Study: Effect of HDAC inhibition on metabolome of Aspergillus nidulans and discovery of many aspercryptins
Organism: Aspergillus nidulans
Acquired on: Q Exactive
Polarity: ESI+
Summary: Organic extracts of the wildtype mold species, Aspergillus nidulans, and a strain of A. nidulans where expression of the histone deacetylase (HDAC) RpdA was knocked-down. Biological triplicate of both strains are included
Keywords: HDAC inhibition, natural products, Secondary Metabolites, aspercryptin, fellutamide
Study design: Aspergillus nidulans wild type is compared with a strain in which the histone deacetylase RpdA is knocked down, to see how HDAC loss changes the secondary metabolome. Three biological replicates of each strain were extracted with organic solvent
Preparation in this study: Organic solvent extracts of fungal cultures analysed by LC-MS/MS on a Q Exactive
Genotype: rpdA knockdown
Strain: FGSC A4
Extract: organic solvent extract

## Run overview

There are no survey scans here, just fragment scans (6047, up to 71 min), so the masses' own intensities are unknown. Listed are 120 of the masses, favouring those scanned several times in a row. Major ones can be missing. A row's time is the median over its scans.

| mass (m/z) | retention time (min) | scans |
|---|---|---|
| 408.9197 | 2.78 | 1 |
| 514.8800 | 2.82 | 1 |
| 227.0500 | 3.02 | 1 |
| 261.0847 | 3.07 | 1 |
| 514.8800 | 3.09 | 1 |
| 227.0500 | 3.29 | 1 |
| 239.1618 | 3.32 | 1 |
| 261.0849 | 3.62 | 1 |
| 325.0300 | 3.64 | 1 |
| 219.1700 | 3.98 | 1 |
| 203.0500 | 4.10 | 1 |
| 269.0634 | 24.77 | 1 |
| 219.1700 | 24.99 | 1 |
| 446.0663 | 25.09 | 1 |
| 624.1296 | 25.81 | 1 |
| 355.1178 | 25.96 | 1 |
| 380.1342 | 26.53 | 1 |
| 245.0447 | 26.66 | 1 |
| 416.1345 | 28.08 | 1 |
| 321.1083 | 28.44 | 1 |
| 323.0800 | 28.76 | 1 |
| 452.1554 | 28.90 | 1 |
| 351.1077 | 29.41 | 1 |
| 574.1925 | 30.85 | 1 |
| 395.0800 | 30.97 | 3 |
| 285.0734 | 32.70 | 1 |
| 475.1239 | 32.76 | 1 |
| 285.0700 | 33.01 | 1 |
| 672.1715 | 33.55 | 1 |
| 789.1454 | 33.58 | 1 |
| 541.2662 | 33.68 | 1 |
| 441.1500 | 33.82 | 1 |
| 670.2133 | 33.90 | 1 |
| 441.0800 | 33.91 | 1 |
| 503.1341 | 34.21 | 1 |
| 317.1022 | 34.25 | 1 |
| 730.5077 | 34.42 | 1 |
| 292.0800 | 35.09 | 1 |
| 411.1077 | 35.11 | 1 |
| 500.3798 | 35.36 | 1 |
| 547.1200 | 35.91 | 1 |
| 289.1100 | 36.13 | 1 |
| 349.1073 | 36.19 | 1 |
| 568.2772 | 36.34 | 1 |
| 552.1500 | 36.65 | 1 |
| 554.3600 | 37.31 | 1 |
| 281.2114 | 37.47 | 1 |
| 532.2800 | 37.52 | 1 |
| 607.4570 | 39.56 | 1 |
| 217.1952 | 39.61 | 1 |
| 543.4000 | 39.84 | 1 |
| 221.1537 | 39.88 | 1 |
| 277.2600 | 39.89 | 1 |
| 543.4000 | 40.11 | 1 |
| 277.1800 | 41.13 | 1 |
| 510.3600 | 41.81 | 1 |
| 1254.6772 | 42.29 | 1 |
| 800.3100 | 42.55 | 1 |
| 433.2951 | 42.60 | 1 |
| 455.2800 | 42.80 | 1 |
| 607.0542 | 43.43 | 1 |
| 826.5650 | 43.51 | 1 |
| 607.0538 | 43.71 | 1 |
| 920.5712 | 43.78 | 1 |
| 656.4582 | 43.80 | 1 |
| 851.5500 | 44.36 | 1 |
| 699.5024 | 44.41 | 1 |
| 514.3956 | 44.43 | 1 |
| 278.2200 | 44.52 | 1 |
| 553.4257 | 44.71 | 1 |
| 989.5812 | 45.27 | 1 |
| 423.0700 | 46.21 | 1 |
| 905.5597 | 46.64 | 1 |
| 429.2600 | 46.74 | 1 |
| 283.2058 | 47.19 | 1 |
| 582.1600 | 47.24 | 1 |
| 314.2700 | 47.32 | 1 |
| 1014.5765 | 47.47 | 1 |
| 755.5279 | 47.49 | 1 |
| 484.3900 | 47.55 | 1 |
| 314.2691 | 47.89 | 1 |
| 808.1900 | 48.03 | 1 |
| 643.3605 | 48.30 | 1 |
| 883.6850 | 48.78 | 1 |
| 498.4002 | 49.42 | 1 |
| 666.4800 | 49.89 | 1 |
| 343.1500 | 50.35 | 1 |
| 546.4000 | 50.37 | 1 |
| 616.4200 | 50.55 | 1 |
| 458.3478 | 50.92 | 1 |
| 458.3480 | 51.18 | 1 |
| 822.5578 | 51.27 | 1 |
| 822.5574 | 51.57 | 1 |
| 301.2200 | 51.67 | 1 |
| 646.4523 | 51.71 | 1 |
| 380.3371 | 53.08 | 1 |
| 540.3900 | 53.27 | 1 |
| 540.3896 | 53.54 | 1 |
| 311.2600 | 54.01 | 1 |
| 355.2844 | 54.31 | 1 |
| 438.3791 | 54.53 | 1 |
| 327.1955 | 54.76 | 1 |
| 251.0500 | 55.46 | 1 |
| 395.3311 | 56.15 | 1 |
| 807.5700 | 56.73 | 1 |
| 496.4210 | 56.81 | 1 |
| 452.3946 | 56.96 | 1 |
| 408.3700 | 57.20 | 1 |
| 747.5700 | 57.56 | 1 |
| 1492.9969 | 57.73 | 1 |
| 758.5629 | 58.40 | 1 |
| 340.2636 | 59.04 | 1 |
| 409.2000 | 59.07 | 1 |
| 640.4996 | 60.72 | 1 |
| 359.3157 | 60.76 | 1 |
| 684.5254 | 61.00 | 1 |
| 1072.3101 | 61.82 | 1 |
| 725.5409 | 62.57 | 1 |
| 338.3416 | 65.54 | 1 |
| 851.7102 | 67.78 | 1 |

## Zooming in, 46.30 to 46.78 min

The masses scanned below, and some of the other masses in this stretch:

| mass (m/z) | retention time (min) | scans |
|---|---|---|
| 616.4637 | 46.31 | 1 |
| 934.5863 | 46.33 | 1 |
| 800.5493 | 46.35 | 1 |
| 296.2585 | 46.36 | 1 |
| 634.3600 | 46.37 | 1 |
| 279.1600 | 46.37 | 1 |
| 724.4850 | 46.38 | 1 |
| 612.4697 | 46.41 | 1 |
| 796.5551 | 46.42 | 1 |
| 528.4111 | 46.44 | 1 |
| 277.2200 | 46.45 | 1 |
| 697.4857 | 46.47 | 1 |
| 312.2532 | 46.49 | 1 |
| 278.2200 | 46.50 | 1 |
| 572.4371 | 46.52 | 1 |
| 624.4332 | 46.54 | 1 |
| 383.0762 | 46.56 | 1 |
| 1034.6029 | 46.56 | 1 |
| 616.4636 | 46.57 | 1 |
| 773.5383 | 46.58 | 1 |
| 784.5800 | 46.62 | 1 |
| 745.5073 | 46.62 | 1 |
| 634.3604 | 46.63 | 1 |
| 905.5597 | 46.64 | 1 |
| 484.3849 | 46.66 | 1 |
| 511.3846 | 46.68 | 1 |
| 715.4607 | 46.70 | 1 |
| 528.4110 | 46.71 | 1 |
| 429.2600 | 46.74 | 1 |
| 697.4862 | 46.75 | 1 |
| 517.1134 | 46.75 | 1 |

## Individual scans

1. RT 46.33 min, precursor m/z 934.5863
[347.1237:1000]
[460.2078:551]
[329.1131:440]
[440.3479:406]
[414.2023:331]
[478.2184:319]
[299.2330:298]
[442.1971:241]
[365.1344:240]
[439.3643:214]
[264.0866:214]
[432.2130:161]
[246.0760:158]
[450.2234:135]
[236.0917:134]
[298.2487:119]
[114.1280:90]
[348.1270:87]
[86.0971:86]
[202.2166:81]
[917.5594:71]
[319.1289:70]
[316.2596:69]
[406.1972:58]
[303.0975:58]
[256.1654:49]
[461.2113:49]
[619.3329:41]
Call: [M+H]+ of C47H79N7O12; a weak lead is Aspercryptin, CCCCCCCCCCC(CO)NC(=O)C(CC(N)=O)NC(=O)C(CCCCCC)NC(=O)C(NC(=O)C(NC(=O)C(CO)N1Cc2c(cc(O)c(C)c2OC)C1=O)C(C)O)C(C)CC or something close to it. Estimated probability 0.63.
Fragment ions: m/z 917.5594 C47H77N6O12+ (NH3 lost); m/z 619.3329 C26H47N6O11+; m/z 440.3479 C22H44N6O3+•; m/z 264.0866 C13H14NO5+; m/z 236.0917 C12H14NO4+; m/z 202.2166 C12H28NO+; m/z 114.1280 C7H16N+; m/z 86.0971 C5H12N+

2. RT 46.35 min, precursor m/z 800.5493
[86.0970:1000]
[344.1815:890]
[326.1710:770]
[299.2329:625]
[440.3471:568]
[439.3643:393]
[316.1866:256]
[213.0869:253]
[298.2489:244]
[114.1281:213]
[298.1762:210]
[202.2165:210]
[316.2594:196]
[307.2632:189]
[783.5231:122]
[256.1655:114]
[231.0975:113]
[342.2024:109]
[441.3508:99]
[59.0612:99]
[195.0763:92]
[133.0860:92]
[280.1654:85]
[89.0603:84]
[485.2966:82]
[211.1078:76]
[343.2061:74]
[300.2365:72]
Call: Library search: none. Formula: undetermined. Precursor loses NH3 to 783.5231. Fragments with one fitting formula: 133.0860 C6H13O3+, 114.1281 C7H16N+, 89.0603 C4H9O2+, 86.0970 C5H12N+.

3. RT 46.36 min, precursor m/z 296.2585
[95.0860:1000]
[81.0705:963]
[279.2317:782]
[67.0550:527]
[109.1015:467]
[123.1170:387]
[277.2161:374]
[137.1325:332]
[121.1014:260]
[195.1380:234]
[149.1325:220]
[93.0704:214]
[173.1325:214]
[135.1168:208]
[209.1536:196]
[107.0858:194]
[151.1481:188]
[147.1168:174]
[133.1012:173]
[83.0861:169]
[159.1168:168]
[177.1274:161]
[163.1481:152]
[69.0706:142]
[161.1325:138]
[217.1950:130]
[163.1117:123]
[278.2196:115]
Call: Ion formula C18H34NO2+; adduct and structure open. Estimated probability 0.98.
Fragment ions: m/z 217.1950 C16H25+; m/z 209.1536 C13H21O2+ (C5H13N lost); m/z 195.1380 C12H19O2+; m/z 163.1481 C12H19+; m/z 161.1325 C12H17+; m/z 159.1168 C12H15+; m/z 151.1481 C11H19+; m/z 149.1325 C11H17+; m/z 147.1168 C11H15+; m/z 137.1325 C10H17+; m/z 135.1168 C10H15+; m/z 133.1012 C10H13+; m/z 123.1170 C9H15+; m/z 121.1014 C9H13+; m/z 109.1015 C8H13+; m/z 107.0858 C8H11+; m/z 95.0860 C7H11+; m/z 93.0704 C7H9+; m/z 83.0861 C6H11+; m/z 81.0705 C6H9+; m/z 69.0706 C5H9+; m/z 67.0550 C5H7+

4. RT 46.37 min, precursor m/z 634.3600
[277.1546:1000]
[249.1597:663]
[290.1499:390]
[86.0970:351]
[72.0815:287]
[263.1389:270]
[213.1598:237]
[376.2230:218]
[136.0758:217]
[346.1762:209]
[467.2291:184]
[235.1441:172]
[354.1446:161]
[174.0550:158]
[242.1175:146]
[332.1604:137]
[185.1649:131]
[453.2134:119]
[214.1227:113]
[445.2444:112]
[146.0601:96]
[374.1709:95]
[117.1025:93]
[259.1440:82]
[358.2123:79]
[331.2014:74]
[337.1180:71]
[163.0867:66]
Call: C35H48N5O6+; most likely C35H47N5O6 as [M+H]+. No structure assigned. Estimated probability 0.92.
Fragment ions: m/z 467.2291 C25H31N4O5+; m/z 453.2134 C24H29N4O5+; m/z 445.2444 C23H33N4O5+; m/z 376.2230 C20H30N3O4+; m/z 374.1709 C19H24N3O5+; m/z 346.1762 C18H24N3O4+; m/z 332.1604 C17H22N3O4+; m/z 290.1499 C15H20N3O3+; m/z 249.1597 C14H21N2O2+; m/z 242.1175 C15H16NO2+; m/z 235.1441 C13H19N2O2+; m/z 214.1227 C14H16NO+; m/z 213.1598 C11H21N2O2+; m/z 185.1649 C10H21N2O+; m/z 174.0550 C10H8NO2+; m/z 163.0867 C9H11N2O+; m/z 146.0601 C9H8NO+; m/z 136.0758 C8H10NO+; m/z 117.1025 C5H13N2O+; m/z 86.0970 C5H12N+; m/z 72.0815 C4H10N+

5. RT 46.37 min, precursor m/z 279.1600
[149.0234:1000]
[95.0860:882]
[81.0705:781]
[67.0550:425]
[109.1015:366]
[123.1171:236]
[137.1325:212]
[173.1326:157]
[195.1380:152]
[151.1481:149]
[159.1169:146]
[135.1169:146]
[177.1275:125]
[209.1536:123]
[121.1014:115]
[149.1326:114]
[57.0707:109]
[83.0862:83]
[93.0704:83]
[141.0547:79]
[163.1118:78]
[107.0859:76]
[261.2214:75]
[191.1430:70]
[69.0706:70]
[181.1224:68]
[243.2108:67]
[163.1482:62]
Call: C16H23O4+; most likely C16H22O4 as [M+H]+. No structure assigned. Estimated probability 0.97.
Fragment ions: m/z 209.1536 C13H21O2+ (C3H2O2 lost); m/z 195.1380 C12H19O2+ (C4H4O2 lost); m/z 191.1430 C13H19O+ (C3H4O3 lost); m/z 181.1224 C11H17O2+ (C5H6O2 lost); m/z 177.1275 C12H17O+; m/z 173.1326 C13H17+; m/z 163.1482 C12H19+; m/z 163.1118 C11H15O+; m/z 159.1169 C12H15+; m/z 151.1481 C11H19+; m/z 149.1326 C11H17+; m/z 149.0234 C8H5O3+; m/z 141.0547 C7H9O3+; m/z 137.1325 C10H17+; m/z 135.1169 C10H15+; m/z 123.1171 C9H15+; m/z 121.1014 C9H13+; m/z 109.1015 C8H13+; m/z 107.0859 C8H11+; m/z 95.0860 C7H11+; m/z 93.0704 C7H9+; m/z 83.0862 C6H11+; m/z 81.0705 C6H9+; m/z 69.0706 C5H9+; m/z 67.0550 C5H7+; m/z 57.0707 C4H9+

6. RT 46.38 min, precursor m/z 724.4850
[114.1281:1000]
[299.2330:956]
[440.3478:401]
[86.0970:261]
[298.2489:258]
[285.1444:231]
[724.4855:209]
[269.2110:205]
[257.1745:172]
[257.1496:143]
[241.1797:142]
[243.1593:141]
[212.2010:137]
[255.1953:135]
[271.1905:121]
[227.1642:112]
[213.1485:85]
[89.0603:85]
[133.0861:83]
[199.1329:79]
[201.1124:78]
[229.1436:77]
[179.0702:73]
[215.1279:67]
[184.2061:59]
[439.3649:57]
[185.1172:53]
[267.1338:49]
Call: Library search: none. Formula: undetermined. Fragments with one fitting formula: 133.0861 C6H13O3+, 114.1281 C7H16N+, 89.0603 C4H9O2+, 86.0970 C5H12N+. Often a marker: 86.0970 (leucine or isoleucine immonium); isomers are possible.

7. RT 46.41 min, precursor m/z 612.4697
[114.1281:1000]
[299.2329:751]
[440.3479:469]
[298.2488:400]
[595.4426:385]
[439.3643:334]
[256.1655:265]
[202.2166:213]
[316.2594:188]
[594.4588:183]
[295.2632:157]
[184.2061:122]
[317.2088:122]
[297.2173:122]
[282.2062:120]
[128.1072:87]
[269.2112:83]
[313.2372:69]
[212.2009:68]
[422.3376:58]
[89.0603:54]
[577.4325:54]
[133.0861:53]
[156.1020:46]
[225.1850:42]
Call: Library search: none. Formula: undetermined. Fragments with one fitting formula: 133.0861 C6H13O3+, 128.1072 C7H14NO+, 114.1281 C7H16N+, 89.0603 C4H9O2+.

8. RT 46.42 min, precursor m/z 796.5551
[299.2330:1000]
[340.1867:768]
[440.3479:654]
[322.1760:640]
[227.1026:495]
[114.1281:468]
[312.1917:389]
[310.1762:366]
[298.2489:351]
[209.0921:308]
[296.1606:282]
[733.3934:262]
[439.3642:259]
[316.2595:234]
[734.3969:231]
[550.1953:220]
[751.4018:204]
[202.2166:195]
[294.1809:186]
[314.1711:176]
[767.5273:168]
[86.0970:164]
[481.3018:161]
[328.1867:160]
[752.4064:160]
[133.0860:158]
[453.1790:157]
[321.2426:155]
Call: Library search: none. Formula: undetermined. Fragments with one fitting formula: 133.0860 C6H13O3+, 114.1281 C7H16N+, 86.0970 C5H12N+. Often a marker: 133.0860 (polyethylene glycol unit), 86.0970 (leucine or isoleucine immonium); isomers are possible.

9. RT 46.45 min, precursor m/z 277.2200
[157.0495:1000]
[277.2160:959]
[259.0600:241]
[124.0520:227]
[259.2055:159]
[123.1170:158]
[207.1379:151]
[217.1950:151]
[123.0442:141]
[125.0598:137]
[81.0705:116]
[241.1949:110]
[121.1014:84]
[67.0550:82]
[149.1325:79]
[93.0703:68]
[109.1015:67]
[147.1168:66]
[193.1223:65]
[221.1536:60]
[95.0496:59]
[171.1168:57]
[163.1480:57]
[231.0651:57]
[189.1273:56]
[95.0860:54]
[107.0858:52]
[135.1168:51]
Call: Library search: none. Formula: undetermined. Fragments with one fitting formula: 67.0550 C5H7+.

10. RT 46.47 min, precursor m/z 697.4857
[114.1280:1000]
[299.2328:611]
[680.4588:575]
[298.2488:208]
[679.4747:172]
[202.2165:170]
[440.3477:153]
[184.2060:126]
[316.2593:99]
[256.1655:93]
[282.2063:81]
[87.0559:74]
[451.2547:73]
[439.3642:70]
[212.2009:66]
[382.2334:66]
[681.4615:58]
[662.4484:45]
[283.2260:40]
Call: Ion formula probably C35H65N6O8+. Estimated probability 0.59.
Fragment ions: m/z 440.3477 C22H44N6O3+•; m/z 439.3642 C24H47N4O3+; m/z 212.2009 C13H26NO+; m/z 202.2165 C12H28NO+; m/z 184.2060 C12H26N+; m/z 114.1280 C7H16N+; m/z 87.0559 C3H7N2O+

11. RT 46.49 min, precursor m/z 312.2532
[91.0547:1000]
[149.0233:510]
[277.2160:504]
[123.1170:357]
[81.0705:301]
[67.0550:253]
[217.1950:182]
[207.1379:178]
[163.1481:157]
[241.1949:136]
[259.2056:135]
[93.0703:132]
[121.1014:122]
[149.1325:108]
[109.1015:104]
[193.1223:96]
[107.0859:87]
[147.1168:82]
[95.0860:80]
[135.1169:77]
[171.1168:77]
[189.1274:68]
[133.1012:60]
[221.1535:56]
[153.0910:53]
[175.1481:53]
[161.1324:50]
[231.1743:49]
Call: Ion formula C18H34NO3+; adduct and structure open. Estimated probability 1.00.
Fragment ions: m/z 259.2056 C18H27O+ (2 H2O + NH3 lost); m/z 241.1949 C18H25+; m/z 231.1743 C16H23O+; m/z 217.1950 C16H25+; m/z 171.1168 C13H15+; m/z 163.1481 C12H19+; m/z 161.1324 C12H17+; m/z 153.0910 C9H13O2+; m/z 149.1325 C11H17+; m/z 147.1168 C11H15+; m/z 135.1169 C10H15+; m/z 133.1012 C10H13+; m/z 123.1170 C9H15+; m/z 121.1014 C9H13+; m/z 109.1015 C8H13+; m/z 107.0859 C8H11+; m/z 95.0860 C7H11+; m/z 93.0703 C7H9+; m/z 91.0547 C7H7+; m/z 81.0705 C6H9+; m/z 67.0550 C5H7+

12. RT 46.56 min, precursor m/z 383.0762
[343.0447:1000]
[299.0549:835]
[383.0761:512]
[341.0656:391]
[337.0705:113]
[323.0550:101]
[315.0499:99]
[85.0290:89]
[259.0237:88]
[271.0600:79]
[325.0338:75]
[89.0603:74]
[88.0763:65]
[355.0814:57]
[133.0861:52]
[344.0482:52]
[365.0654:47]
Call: C20H15O8+; most likely C20H14O8 as [M+H]+. No structure assigned. Estimated probability 0.98.
Fragment ions: m/z 383.0761 precursor; m/z 355.0814 C19H15O7+ (CO lost); m/z 343.0447 C17H11O8+ (C3H4 lost); m/z 341.0656 C18H13O7+ (C2H2O lost); m/z 323.0550 C18H11O6+ (C2H4O2 lost); m/z 315.0499 C16H11O7+ (C4H4O lost); m/z 299.0549 C16H11O6+ (C4H4O2 lost); m/z 271.0600 C15H11O5+; m/z 259.0237 C13H7O6+; m/z 85.0290 C4H5O2+

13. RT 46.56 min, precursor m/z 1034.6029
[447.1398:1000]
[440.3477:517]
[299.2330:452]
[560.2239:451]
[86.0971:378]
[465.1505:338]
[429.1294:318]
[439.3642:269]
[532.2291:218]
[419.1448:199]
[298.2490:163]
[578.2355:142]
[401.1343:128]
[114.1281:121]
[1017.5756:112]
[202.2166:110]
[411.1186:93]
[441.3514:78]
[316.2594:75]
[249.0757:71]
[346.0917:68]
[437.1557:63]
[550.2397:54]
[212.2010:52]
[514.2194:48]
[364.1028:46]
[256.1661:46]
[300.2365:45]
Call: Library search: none. Formula: undetermined. Fragments with one fitting formula: 114.1281 C7H16N+, 86.0971 C5H12N+. Often a marker: 86.0971 (leucine or isoleucine immonium); isomers are possible.

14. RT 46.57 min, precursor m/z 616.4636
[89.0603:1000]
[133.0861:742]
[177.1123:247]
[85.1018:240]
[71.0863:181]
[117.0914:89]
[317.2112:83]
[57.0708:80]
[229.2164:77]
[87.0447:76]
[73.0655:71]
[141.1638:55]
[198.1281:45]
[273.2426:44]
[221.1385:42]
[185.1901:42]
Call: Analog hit: Polidocanol | CCCCCCCCCCCCOCCOCCOCCOCCOCCOCCOCCOCCOCCO | [M+NH4]+ | delta +15.9949 | +O. (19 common, 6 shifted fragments) That gives C30H62O11 ([M+NH4]+). Most simply an extra oxygen (hydroxylated or oxidized form), position undetermined. The formula is firmer than the structure.
Fragment ions: m/z 273.2426 C16H33O3+; m/z 229.2164 C14H29O2+; m/z 221.1385 C10H21O5+; m/z 185.1901 C12H25O+; m/z 177.1123 C8H17O4+; m/z 133.0861 C6H13O3+; m/z 117.0914 C6H13O2+; m/z 89.0603 C4H9O2+; m/z 87.0447 C4H7O2+; m/z 85.1018 C6H13+; m/z 73.0655 C4H9O+; m/z 71.0863 C5H11+; m/z 57.0708 C4H9+

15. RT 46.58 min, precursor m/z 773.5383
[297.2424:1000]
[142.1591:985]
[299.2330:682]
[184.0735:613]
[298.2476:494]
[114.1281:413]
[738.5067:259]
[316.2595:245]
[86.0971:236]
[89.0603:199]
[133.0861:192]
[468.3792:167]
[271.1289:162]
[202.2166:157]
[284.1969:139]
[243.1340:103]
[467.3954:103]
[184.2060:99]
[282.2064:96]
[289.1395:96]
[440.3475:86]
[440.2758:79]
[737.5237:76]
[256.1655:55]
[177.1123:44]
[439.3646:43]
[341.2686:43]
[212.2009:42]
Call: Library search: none. Formula: undetermined. Fragments with one fitting formula: 142.1591 C9H20N+, 133.0861 C6H13O3+, 114.1281 C7H16N+, 89.0603 C4H9O2+, 86.0971 C5H12N+. Often a marker: 133.0861 (polyethylene glycol unit), 89.0603 (polyethylene glycol unit); isomers are possible.

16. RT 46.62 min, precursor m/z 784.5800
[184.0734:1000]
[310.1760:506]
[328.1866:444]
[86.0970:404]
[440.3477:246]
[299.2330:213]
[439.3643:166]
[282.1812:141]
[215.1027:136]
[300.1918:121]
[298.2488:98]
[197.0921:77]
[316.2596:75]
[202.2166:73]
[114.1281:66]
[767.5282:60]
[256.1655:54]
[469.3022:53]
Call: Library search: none. Formula: undetermined. Fragments with one fitting formula: 114.1281 C7H16N+, 86.0970 C5H12N+.

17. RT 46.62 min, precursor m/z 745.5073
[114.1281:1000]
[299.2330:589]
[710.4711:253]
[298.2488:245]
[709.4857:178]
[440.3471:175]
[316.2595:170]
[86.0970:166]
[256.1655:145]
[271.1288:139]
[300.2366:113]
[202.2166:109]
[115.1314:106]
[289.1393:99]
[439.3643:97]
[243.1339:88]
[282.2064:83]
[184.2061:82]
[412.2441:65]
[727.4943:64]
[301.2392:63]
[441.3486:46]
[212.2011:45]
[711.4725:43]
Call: C36H69N6O10+; most likely C36H68N6O10 as [M+H]+. No structure assigned. Estimated probability 0.78. Class: Carboxylic acids and derivatives.
Fragment ions: m/z 710.4711 C36H64N5O9+ (H2O + NH3 lost); m/z 709.4857 C36H65N6O8+ (2 H2O lost); m/z 440.3471 C19H46N5O6+; m/z 439.3643 C24H47N4O3+; m/z 282.2064 C16H28NO3+; m/z 271.1288 C10H17N5O4+•; m/z 243.1339 C11H19N2O4+; m/z 212.2011 C13H26NO+; m/z 202.2166 C12H28NO+; m/z 184.2061 C12H26N+; m/z 114.1281 C7H16N+; m/z 86.0970 C5H12N+

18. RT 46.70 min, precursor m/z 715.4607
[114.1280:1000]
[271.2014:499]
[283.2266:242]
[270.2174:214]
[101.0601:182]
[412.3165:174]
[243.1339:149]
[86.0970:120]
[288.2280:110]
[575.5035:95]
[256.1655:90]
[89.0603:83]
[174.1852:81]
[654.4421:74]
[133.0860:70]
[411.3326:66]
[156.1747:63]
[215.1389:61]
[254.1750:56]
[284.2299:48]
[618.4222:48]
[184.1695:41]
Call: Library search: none. Formula: undetermined. Fragments with one fitting formula: 174.1852 C10H24NO+, 156.1747 C10H22N+, 133.0860 C6H13O3+, 114.1280 C7H16N+, 101.0601 C5H9O2+, 89.0603 C4H9O2+, 86.0970 C5H12N+.

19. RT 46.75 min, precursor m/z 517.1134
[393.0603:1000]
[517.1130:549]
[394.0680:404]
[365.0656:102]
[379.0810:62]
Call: C28H21O10+; most likely C28H20O10 as [M+H]+. No structure assigned.

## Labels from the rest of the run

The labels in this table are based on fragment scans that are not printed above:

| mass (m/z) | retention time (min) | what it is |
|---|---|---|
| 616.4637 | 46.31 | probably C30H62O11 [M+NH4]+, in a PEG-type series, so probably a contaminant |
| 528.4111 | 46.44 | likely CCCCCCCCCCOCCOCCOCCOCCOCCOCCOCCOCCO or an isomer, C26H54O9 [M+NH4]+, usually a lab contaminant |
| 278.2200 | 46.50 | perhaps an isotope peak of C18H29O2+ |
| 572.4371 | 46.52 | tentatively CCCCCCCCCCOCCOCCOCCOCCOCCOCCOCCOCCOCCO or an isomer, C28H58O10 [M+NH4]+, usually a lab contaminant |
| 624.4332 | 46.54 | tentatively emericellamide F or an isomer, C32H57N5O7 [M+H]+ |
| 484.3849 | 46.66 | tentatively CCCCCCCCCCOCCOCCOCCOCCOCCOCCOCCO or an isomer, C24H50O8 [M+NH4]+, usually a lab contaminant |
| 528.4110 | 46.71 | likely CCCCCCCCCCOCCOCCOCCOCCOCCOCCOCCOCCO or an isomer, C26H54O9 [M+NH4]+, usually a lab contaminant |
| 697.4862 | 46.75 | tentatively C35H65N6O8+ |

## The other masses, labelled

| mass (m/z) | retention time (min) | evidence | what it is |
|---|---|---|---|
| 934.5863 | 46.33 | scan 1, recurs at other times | tentatively Aspercryptin or an isomer, C47H79N7O12 [M+H]+ (perhaps background, or a peak's tail) |
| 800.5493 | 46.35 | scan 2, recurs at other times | unlabelled (perhaps background, or a peak's tail) |
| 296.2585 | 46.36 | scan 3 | C18H34NO2+ |
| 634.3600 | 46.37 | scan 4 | probably C35H47N5O6 [M+H]+ |
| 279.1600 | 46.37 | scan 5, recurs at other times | probably C16H22O4 [M+H]+ (perhaps background, or a peak's tail) |
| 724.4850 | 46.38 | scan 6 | unlabelled |
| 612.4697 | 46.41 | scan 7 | unlabelled |
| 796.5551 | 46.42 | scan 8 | unlabelled |
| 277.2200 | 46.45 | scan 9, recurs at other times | unlabelled (perhaps background, or a peak's tail) |
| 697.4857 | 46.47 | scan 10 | tentatively C35H65N6O8+ |
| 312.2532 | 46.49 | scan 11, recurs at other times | C18H34NO3+ (perhaps background, or a peak's tail) |
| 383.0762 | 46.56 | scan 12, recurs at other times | probably C20H14O8 [M+H]+ (perhaps background, or a peak's tail) |
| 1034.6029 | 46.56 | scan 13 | unlabelled |
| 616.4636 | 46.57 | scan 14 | probably C30H62O11 [M+NH4]+, in a PEG-type series, so probably a contaminant |
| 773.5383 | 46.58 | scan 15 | unlabelled |
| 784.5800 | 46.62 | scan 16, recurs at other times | unlabelled (perhaps background, or a peak's tail) |
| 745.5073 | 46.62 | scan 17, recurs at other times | probably C36H68N6O10 [M+H]+ (perhaps background, or a peak's tail) |
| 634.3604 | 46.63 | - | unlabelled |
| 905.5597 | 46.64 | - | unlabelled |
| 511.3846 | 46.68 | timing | probably [M+H]+ of the molecule that gives 528.4110 (likely CCCCCCCCCCOCCOCCOCCOCCOCCOCCOCCOCCO or an isomer), usually a lab contaminant |
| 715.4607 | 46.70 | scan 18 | unlabelled |
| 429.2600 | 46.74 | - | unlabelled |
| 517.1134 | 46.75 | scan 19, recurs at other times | probably C28H20O10 [M+H]+ (perhaps background, or a peak's tail) |

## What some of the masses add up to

- At 46.71 min, 2 masses probably come from one molecule, likely CCCCCCCCCCOCCOCCOCCOCCOCCOCCOCCOCCO or an isomer (C26H54O9), usually a lab contaminant: 528.4110 [M+NH4]+ and 511.3846 [M+H]+.